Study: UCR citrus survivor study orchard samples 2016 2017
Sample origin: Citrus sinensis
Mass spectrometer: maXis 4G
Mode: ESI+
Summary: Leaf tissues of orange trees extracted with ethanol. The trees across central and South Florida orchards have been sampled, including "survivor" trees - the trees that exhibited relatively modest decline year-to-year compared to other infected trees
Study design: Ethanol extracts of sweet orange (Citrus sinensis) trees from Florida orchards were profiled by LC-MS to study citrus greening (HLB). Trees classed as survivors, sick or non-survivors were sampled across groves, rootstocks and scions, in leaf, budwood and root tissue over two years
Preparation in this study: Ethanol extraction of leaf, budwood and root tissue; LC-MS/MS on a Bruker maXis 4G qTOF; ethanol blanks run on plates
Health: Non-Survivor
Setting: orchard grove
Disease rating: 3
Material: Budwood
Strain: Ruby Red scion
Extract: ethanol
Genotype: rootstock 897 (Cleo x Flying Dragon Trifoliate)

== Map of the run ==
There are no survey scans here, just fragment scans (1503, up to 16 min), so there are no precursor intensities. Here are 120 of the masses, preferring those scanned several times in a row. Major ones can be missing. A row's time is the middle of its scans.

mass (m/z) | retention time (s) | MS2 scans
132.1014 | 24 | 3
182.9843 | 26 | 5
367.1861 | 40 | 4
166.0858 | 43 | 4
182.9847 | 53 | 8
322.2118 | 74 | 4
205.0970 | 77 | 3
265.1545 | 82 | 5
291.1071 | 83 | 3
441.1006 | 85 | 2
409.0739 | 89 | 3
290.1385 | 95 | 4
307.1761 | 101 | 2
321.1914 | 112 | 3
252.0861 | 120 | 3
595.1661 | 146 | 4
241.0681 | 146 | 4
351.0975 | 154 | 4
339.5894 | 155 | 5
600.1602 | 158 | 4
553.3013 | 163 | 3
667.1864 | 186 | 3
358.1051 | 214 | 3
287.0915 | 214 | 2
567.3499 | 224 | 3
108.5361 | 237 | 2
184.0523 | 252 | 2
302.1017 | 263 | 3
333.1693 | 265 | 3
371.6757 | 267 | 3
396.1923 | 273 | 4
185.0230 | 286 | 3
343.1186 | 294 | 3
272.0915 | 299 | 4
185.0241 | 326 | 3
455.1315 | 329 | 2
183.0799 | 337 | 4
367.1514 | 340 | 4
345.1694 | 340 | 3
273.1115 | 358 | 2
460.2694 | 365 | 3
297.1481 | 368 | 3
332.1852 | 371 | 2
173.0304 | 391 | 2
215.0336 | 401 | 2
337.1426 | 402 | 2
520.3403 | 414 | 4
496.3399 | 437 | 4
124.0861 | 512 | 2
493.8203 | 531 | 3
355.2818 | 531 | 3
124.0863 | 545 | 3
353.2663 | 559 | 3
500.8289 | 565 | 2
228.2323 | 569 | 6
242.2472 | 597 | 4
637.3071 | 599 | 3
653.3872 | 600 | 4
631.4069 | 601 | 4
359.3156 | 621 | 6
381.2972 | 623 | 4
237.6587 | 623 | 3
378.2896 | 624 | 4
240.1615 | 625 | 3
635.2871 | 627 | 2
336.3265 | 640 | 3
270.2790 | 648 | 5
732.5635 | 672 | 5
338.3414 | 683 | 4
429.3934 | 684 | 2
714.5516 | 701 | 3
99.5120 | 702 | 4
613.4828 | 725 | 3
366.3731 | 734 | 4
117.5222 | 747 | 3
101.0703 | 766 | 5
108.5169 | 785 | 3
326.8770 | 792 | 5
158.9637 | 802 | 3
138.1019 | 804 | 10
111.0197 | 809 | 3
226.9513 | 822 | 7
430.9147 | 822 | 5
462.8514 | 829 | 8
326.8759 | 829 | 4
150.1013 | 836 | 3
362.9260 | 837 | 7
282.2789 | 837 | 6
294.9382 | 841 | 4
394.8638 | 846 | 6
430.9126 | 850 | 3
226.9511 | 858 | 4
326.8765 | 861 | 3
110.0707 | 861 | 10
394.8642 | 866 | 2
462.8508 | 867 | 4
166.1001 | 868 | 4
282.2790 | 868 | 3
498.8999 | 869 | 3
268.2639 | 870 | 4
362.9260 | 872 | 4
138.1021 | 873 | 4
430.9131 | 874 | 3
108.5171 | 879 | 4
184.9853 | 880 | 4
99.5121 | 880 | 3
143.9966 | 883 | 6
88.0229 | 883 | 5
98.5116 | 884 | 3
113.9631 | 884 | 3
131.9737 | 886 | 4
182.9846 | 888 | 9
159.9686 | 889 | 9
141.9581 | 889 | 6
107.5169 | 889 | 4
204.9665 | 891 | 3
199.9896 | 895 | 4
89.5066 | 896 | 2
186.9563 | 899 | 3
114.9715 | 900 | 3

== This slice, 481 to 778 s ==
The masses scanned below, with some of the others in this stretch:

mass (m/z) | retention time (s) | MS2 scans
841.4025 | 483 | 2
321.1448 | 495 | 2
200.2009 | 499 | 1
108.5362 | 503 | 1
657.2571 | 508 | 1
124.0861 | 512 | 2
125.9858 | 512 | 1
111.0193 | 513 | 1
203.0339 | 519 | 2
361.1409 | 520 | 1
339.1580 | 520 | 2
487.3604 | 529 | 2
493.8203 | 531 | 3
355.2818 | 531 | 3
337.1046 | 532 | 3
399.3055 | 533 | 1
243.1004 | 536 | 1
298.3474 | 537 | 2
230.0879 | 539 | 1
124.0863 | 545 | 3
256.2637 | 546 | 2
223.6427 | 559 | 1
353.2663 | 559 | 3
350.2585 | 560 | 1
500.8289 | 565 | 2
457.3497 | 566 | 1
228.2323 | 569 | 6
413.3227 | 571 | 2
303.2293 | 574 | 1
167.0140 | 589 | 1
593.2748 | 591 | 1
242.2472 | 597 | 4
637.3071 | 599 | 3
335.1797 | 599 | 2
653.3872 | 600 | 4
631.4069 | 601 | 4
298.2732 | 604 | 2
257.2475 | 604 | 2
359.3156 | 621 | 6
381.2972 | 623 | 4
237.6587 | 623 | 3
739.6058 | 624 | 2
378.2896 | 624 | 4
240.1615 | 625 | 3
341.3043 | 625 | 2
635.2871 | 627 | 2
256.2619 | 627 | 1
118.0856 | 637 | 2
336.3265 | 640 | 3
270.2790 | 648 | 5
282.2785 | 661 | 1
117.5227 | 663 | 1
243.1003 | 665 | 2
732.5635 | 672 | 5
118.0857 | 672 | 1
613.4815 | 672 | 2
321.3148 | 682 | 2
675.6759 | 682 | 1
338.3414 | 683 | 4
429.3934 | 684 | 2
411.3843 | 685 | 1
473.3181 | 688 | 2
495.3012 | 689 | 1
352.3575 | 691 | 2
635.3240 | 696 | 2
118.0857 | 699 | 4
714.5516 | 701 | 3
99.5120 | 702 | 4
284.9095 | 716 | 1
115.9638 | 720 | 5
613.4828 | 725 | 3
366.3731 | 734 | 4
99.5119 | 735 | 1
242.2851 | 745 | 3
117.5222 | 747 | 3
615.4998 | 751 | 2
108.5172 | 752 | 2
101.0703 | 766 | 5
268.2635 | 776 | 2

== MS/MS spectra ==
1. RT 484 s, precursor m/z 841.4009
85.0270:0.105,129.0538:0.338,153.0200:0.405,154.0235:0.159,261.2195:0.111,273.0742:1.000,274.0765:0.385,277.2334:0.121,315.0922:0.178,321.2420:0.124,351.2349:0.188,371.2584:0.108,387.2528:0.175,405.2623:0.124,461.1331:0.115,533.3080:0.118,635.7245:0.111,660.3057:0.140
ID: Ion formula probably C45H61O15+. A better scan would help confirm this.
Peaks:
- 85.0270 = C4H5O2+
- 129.0538 = C6H9O3+
- 261.2195 = C18H29O+
- 273.0742 = C15H13O5+
- 315.0922 = C10H19O11+
- 321.2420 = C20H33O3+
- 351.2349 = C17H35O7+
- 371.2584 = C24H35O3+
- 387.2528 = C24H35O4+
- 405.2623 = C24H37O5+
- 533.3080 = C30H45O8+

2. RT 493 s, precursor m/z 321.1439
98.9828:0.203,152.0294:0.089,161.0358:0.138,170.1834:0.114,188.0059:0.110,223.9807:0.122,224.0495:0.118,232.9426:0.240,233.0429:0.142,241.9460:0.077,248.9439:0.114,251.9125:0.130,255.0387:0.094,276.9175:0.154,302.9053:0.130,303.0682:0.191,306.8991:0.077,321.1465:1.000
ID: Ion formula probably C19H22NaO3+. This ion alone may not settle the call. Much of the strong signal is not assigned to this ion.

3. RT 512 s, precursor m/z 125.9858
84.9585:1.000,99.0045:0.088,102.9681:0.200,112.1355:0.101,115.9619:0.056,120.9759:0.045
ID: Probably not a sample metabolite as such: calcium adduct ion, CaC3H4NO2+.

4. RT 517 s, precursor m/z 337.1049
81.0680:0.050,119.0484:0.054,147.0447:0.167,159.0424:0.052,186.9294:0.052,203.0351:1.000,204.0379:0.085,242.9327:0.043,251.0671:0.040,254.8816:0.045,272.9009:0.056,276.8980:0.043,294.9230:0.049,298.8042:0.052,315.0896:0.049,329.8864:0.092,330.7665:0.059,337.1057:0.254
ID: Ion formula probably C18H18NaO5+. A better scan would help confirm this.
Peaks:
- 119.0484 = C8H7O+
- 147.0447 = C9H7O2+
- 203.0351 = C11H7O4+
- 337.1057 = C18H18NaO5+ (precursor)

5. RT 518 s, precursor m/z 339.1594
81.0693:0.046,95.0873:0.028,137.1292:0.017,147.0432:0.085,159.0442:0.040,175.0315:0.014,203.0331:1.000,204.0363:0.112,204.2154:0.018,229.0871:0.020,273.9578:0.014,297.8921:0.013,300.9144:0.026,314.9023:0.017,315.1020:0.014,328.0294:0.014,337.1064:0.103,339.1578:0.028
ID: C21H23O4+; most likely C21H22O4 as [M+H]+. No structure assigned. A better scan would help confirm this.
Peaks:
- 81.0693 = C6H9+
- 147.0432 = C9H7O2+
- 203.0331 = C11H7O4+
- 339.1578 = C21H23O4+ (precursor)
Candidates for C21H22O4 [M+H]+, with the chance of each:
- Bergamottin, CC(C)=CCCC(C)=CCOc1c2ccoc2cc2oc(=O)ccc12, p=23%
- C=CC(C)(CCC=C(C)C)Oc1c2ccoc2cc2oc(=O)ccc12, p=9%
- CC(C)=CCCC(C)=CCOc1cc(=O)oc2cc3occc3cc12, p=5%
- CC1=C(COc2c3ccoc3cc3oc(=O)ccc23)CC(C)(C)CC1, p=3%
- 8-geranyloxypsoralen, CC(C)=CCCC(C)=CCOc1c2occc2cc2ccc(=O)oc12, p=3%
- something else, p=57%

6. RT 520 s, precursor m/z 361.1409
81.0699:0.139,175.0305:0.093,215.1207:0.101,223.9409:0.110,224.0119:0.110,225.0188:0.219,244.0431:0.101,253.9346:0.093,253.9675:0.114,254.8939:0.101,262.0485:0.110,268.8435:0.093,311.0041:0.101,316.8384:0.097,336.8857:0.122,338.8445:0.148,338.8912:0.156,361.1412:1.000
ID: Appears at about the same time as scan 5, and the two masses fit one molecule, C21H22O4, as [M+H]+ there and [M+Na]+ here. That would make the ion C21H22NaO4+.

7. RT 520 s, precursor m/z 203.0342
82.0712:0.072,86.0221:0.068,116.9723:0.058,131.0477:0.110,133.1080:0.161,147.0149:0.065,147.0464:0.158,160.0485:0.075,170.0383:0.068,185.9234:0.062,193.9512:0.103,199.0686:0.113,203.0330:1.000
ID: Ion formula probably C11H7O4+.

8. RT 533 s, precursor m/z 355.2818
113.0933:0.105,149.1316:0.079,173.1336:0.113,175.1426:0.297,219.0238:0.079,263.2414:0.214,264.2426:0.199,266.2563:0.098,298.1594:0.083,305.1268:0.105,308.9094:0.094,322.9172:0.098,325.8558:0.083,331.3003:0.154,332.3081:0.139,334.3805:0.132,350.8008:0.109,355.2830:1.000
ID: Ion formula probably C21H39O4+. A better scan would help confirm this.

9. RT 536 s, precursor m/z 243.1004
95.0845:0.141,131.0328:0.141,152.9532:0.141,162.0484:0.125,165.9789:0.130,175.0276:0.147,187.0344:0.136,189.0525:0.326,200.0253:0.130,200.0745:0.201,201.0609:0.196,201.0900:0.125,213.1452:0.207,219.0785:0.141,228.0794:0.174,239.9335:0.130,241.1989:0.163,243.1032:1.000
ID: The ion is C15H15O3+. A better scan would help confirm this.

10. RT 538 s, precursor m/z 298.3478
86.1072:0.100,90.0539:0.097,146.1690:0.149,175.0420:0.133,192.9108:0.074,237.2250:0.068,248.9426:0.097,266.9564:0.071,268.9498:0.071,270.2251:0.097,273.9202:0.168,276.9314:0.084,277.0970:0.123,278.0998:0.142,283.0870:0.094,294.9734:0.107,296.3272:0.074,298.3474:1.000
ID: Ion formula probably C20H44N+. A better scan would help confirm this.

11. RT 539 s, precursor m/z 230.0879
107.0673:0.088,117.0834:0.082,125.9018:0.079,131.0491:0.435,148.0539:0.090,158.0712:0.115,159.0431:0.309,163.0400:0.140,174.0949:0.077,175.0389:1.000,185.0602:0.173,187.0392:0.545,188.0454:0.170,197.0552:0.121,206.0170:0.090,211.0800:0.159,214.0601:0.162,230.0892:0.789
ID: Ion formula probably C14H13O3+. What was isolated is the M+1 isotope of that ion.

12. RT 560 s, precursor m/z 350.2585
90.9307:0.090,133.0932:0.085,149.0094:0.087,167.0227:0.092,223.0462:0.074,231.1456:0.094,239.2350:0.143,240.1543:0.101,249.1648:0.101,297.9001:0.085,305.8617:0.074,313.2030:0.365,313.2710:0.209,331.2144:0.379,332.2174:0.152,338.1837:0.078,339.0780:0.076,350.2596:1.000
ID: Unassigned.

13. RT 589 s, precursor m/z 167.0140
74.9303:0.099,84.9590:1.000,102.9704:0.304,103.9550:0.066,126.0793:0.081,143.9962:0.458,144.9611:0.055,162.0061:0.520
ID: Likely inorganic or metal-containing ion.

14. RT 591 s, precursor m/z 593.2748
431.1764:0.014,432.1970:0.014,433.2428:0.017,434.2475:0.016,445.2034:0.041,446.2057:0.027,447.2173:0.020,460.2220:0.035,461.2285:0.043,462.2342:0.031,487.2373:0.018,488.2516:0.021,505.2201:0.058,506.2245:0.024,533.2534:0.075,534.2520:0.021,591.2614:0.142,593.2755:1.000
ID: Ion formula probably C35H37N4O5+. A better scan would help confirm this.
Peaks:
- 432.1970 = C30H26NO2+
- 434.2475 = C31H32NO+
- 446.2057 = C26H28N3O4+
- 447.2173 = C29H27N4O+
- 460.2220 = C27H30N3O4+
- 461.2285 = C29H33O5+
- 462.2342 = C27H32N3O4+
- 488.2516 = C29H34N3O4+
- 505.2201 = C31H29N4O3+ (C4H8O2 lost)
- 533.2534 = C33H33N4O3+ (C2H4O2 lost)
- 593.2755 = C35H37N4O5+ (precursor)

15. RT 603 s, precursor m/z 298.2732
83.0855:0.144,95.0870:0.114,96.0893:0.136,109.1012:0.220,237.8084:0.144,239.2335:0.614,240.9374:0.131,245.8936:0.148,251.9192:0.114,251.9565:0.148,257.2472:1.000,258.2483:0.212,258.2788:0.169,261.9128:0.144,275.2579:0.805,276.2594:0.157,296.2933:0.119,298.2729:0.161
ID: Ion formula probably C18H36NO2+. Much of the strong signal is not assigned to this ion.

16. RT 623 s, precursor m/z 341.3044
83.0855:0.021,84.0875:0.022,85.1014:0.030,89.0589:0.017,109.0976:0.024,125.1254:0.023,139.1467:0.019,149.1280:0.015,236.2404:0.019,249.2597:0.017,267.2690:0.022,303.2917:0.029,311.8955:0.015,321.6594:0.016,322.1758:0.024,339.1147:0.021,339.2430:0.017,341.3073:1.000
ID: The ion is C21H41O3+.

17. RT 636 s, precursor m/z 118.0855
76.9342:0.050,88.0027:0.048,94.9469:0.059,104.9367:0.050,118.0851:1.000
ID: Ion formula probably C5H12NO2+.

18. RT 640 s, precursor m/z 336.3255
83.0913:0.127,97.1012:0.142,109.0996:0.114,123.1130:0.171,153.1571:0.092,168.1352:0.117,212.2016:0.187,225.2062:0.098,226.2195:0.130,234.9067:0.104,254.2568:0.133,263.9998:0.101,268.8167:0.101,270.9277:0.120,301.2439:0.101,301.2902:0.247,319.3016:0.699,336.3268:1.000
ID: Ion formula probably C22H42NO+.

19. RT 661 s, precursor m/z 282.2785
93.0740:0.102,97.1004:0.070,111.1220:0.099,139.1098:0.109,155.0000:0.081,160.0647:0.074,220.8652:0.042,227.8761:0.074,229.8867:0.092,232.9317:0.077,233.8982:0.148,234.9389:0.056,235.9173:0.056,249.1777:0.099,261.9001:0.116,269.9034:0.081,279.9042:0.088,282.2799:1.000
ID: Ion formula probably C18H36NO+. A better scan would help confirm this.

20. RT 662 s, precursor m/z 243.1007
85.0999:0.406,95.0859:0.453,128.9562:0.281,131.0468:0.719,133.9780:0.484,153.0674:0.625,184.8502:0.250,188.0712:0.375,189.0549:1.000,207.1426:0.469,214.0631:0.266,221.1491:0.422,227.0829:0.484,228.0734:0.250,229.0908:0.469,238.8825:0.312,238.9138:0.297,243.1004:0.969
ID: The ion is C15H15O3+. A better scan would help confirm this.

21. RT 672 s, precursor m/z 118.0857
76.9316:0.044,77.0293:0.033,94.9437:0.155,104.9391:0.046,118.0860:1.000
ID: The ion is C5H12NO2+. A better scan would help confirm this.

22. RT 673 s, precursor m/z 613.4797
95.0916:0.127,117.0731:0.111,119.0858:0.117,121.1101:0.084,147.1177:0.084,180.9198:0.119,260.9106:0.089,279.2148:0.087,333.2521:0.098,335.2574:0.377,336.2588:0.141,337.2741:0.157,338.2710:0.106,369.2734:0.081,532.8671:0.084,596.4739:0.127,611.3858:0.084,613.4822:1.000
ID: Ion formula probably C39H65O5+.

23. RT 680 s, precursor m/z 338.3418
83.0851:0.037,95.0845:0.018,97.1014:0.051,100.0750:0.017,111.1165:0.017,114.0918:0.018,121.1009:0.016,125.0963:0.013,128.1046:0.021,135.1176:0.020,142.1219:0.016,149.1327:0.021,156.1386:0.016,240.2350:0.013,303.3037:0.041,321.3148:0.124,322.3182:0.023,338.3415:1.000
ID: Lipid FA 22:1 amide (C22H43NO, [M+H]+), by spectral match.
Peaks:
- 83.0851 = C6H11+
- 95.0845 = C7H11+
- 97.1014 = C7H13+
- 100.0750 = C5H10NO+
- 111.1165 = C8H15+
- 114.0918 = C6H12NO+
- 121.1009 = C9H13+
- 125.0963 = C8H13O+
- 135.1176 = C10H15+
- 142.1219 = C8H16NO+
- 149.1327 = C11H17+
- 156.1386 = C9H18NO+
- 303.3037 = C22H39+ (H2O + NH3 lost)
- 321.3148 = C22H41O+ (NH3 lost)
- 338.3415 = C22H44NO+ (precursor)

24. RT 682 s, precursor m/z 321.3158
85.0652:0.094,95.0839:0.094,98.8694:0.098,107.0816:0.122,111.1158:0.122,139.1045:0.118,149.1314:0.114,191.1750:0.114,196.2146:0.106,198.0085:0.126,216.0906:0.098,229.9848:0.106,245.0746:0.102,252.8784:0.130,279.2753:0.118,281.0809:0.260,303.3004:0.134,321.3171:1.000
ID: Elutes with scan 23, and together they fit one molecule, C22H43NO, as [M+H]+ there and [M+H-NH3]+ here. That would make the ion C22H41O+.

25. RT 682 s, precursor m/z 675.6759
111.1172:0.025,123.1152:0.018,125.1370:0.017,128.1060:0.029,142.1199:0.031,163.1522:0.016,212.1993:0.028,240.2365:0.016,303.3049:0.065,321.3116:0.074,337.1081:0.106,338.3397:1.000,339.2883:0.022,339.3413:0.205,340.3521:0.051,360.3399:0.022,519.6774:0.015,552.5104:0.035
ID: Appears at about the same time as scan 23, and together they fit one molecule, C22H43NO, as [M+H]+ there and [2M+H]+ here. Tentatively the lipid FA 22:1 amide (C22H43NO, [2M+H]+). This ion alone may not settle the call.
Peaks:
- 303.3049 = C22H39+
- 338.3397 = C22H44NO+

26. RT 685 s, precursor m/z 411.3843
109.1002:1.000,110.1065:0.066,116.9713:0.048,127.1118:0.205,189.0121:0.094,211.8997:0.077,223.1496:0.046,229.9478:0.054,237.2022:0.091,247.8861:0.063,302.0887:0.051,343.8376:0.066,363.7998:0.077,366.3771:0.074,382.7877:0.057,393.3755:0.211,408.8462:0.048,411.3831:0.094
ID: C26H51O3+; most likely C26H50O3 as [M+H]+. No structure assigned. A better scan would help confirm this.
Peaks:
- 109.1002 = C8H13+
- 127.1118 = C8H15O+
- 393.3755 = C26H49O2+ (H2O lost)
- 411.3831 = C26H51O3+ (precursor)

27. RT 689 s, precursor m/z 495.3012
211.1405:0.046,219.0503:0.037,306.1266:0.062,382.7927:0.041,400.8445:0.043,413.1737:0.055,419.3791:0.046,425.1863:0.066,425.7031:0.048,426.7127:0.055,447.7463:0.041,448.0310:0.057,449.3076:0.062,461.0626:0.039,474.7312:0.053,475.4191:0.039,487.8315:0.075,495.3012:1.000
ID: The ion is C29H45NaO3P+. This ion alone may not settle the call.

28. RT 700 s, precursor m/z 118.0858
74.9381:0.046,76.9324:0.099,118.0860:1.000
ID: Ion formula probably C5H12NO2+.

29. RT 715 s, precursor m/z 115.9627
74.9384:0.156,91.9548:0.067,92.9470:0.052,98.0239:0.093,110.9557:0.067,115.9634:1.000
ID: Likely inorganic or metal-containing ion. A better scan would help confirm this.

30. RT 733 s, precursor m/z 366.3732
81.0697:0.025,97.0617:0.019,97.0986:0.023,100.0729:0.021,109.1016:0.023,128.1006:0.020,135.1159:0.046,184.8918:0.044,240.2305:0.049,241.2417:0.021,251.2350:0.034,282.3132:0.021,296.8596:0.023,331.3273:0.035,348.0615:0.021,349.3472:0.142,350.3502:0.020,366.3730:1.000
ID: Ion formula probably C24H48NO+.

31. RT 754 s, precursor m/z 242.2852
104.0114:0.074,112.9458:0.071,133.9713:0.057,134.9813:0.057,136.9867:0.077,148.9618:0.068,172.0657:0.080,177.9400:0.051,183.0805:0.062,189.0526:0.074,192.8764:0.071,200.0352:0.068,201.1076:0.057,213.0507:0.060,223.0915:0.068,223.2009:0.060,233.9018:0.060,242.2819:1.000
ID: Ion formula probably C16H36N+. A better scan would help confirm this.

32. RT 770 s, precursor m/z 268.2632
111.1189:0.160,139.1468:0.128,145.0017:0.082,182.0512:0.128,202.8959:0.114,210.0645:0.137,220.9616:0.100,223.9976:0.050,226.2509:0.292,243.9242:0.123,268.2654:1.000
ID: Ion formula probably C17H34NO+.

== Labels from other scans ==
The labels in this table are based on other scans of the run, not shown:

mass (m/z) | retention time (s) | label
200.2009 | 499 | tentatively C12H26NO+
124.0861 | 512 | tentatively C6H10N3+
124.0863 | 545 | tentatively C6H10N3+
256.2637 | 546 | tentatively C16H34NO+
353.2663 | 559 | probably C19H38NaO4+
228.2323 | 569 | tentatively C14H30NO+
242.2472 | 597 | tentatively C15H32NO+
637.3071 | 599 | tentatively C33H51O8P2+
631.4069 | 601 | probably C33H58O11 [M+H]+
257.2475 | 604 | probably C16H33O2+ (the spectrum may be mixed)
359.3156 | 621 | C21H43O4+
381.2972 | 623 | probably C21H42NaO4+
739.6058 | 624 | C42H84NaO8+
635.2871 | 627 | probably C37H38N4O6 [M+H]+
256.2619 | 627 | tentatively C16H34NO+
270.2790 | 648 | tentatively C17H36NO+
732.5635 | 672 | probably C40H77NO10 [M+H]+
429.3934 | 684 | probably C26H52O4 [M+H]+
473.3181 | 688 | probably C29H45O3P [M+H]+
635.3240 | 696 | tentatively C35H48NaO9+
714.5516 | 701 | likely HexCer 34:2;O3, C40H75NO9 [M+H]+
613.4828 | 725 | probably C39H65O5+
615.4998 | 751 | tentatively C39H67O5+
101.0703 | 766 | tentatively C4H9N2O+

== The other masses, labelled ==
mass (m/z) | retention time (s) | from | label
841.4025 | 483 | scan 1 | tentatively C45H61O15+
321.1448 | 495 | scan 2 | tentatively C19H22NaO3+ (the spectrum may be mixed)
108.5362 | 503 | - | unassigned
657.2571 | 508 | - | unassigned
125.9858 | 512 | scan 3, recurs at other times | probably a calcium adduct ion (perhaps background, or a peak's tail)
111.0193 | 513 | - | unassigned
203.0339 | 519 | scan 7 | tentatively C11H7O4+
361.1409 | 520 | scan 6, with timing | probably [M+Na]+ of the molecule that gives 339.1580 (C21H22O4)
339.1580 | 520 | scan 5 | probably C21H22O4 [M+H]+
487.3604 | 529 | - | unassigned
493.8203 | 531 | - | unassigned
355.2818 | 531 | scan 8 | tentatively C21H39O4+
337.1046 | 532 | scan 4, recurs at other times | tentatively C18H18NaO5+ (perhaps background, or a peak's tail)
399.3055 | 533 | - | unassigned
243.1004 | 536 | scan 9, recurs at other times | probably C15H15O3+ (perhaps background, or a peak's tail)
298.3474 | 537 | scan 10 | tentatively C20H44N+
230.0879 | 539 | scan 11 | perhaps an isotope peak of C14H13O3+
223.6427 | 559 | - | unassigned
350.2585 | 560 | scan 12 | unassigned
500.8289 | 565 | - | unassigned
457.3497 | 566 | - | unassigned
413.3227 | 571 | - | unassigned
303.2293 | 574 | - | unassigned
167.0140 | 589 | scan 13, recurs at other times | probably an inorganic or metal-containing ion (perhaps background, or a peak's tail)
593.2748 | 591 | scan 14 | tentatively C35H37N4O5+
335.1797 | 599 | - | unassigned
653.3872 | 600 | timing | probably [M+Na]+ of the molecule that gives 631.4069 (C33H58O11)
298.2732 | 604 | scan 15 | tentatively C18H36NO2+ (the spectrum may be mixed)
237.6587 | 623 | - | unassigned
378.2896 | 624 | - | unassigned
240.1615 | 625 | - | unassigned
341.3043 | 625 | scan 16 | probably C21H41O3+
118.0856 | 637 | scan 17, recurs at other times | tentatively C5H12NO2+ (perhaps background, or a peak's tail)
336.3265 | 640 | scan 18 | tentatively C22H42NO+
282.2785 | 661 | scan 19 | tentatively C18H36NO+
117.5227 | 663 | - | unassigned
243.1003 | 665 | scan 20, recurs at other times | probably C15H15O3+ (perhaps background, or a peak's tail)
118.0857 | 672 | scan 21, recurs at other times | probably C5H12NO2+ (perhaps background, or a peak's tail)
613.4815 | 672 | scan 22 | tentatively C39H65O5+
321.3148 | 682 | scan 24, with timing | probably [M+H-NH3]+ of the molecule that gives 338.3414 (putatively FA 22:1 amide), usually a lab contaminant
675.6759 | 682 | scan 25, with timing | probably [2M+H]+ of the molecule that gives 338.3414 (putatively FA 22:1 amide), usually a lab contaminant
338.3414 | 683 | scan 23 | putatively FA 22:1 amide, C22H43NO [M+H]+, usually a lab contaminant
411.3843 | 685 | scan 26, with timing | probably [M+H-H2O]+ of the molecule that gives 429.3934 (C26H52O4)
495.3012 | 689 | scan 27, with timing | probably [M+Na]+ of the molecule that gives 473.3181 (C29H45O3P)
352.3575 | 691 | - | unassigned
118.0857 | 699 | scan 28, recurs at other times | tentatively C5H12NO2+ (perhaps background, or a peak's tail)
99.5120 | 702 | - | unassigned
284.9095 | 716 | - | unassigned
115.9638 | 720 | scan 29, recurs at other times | probably an inorganic or metal-containing ion (perhaps background, or a peak's tail)
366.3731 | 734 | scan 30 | tentatively C24H48NO+
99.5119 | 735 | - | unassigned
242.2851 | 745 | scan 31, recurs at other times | tentatively C16H36N+ (perhaps background, or a peak's tail)
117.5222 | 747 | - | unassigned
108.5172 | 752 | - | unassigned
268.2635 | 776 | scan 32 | tentatively C17H34NO+

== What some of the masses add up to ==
- At 520 s, 2 masses probably come from one molecule, C21H22O4: 339.1580 [M+H]+ and 361.1409 [M+Na]+.
- At 601 s, 2 masses probably come from one molecule, C33H58O11: 631.4069 [M+H]+ and 653.3872 [M+Na]+.
- At 683 s, 3 masses probably come from one molecule, putatively FA 22:1 amide (C22H43NO), usually a lab contaminant: 338.3414 [M+H]+, 675.6759 [2M+H]+ and 321.3148 [M+H-NH3]+.
- At 684 s, 2 masses probably come from one molecule, C26H52O4: 429.3934 [M+H]+ and 411.3843 [M+H-H2O]+.
- At 688 s, 2 masses probably come from one molecule, C29H45O3P: 473.3181 [M+H]+ and 495.3012 [M+Na]+.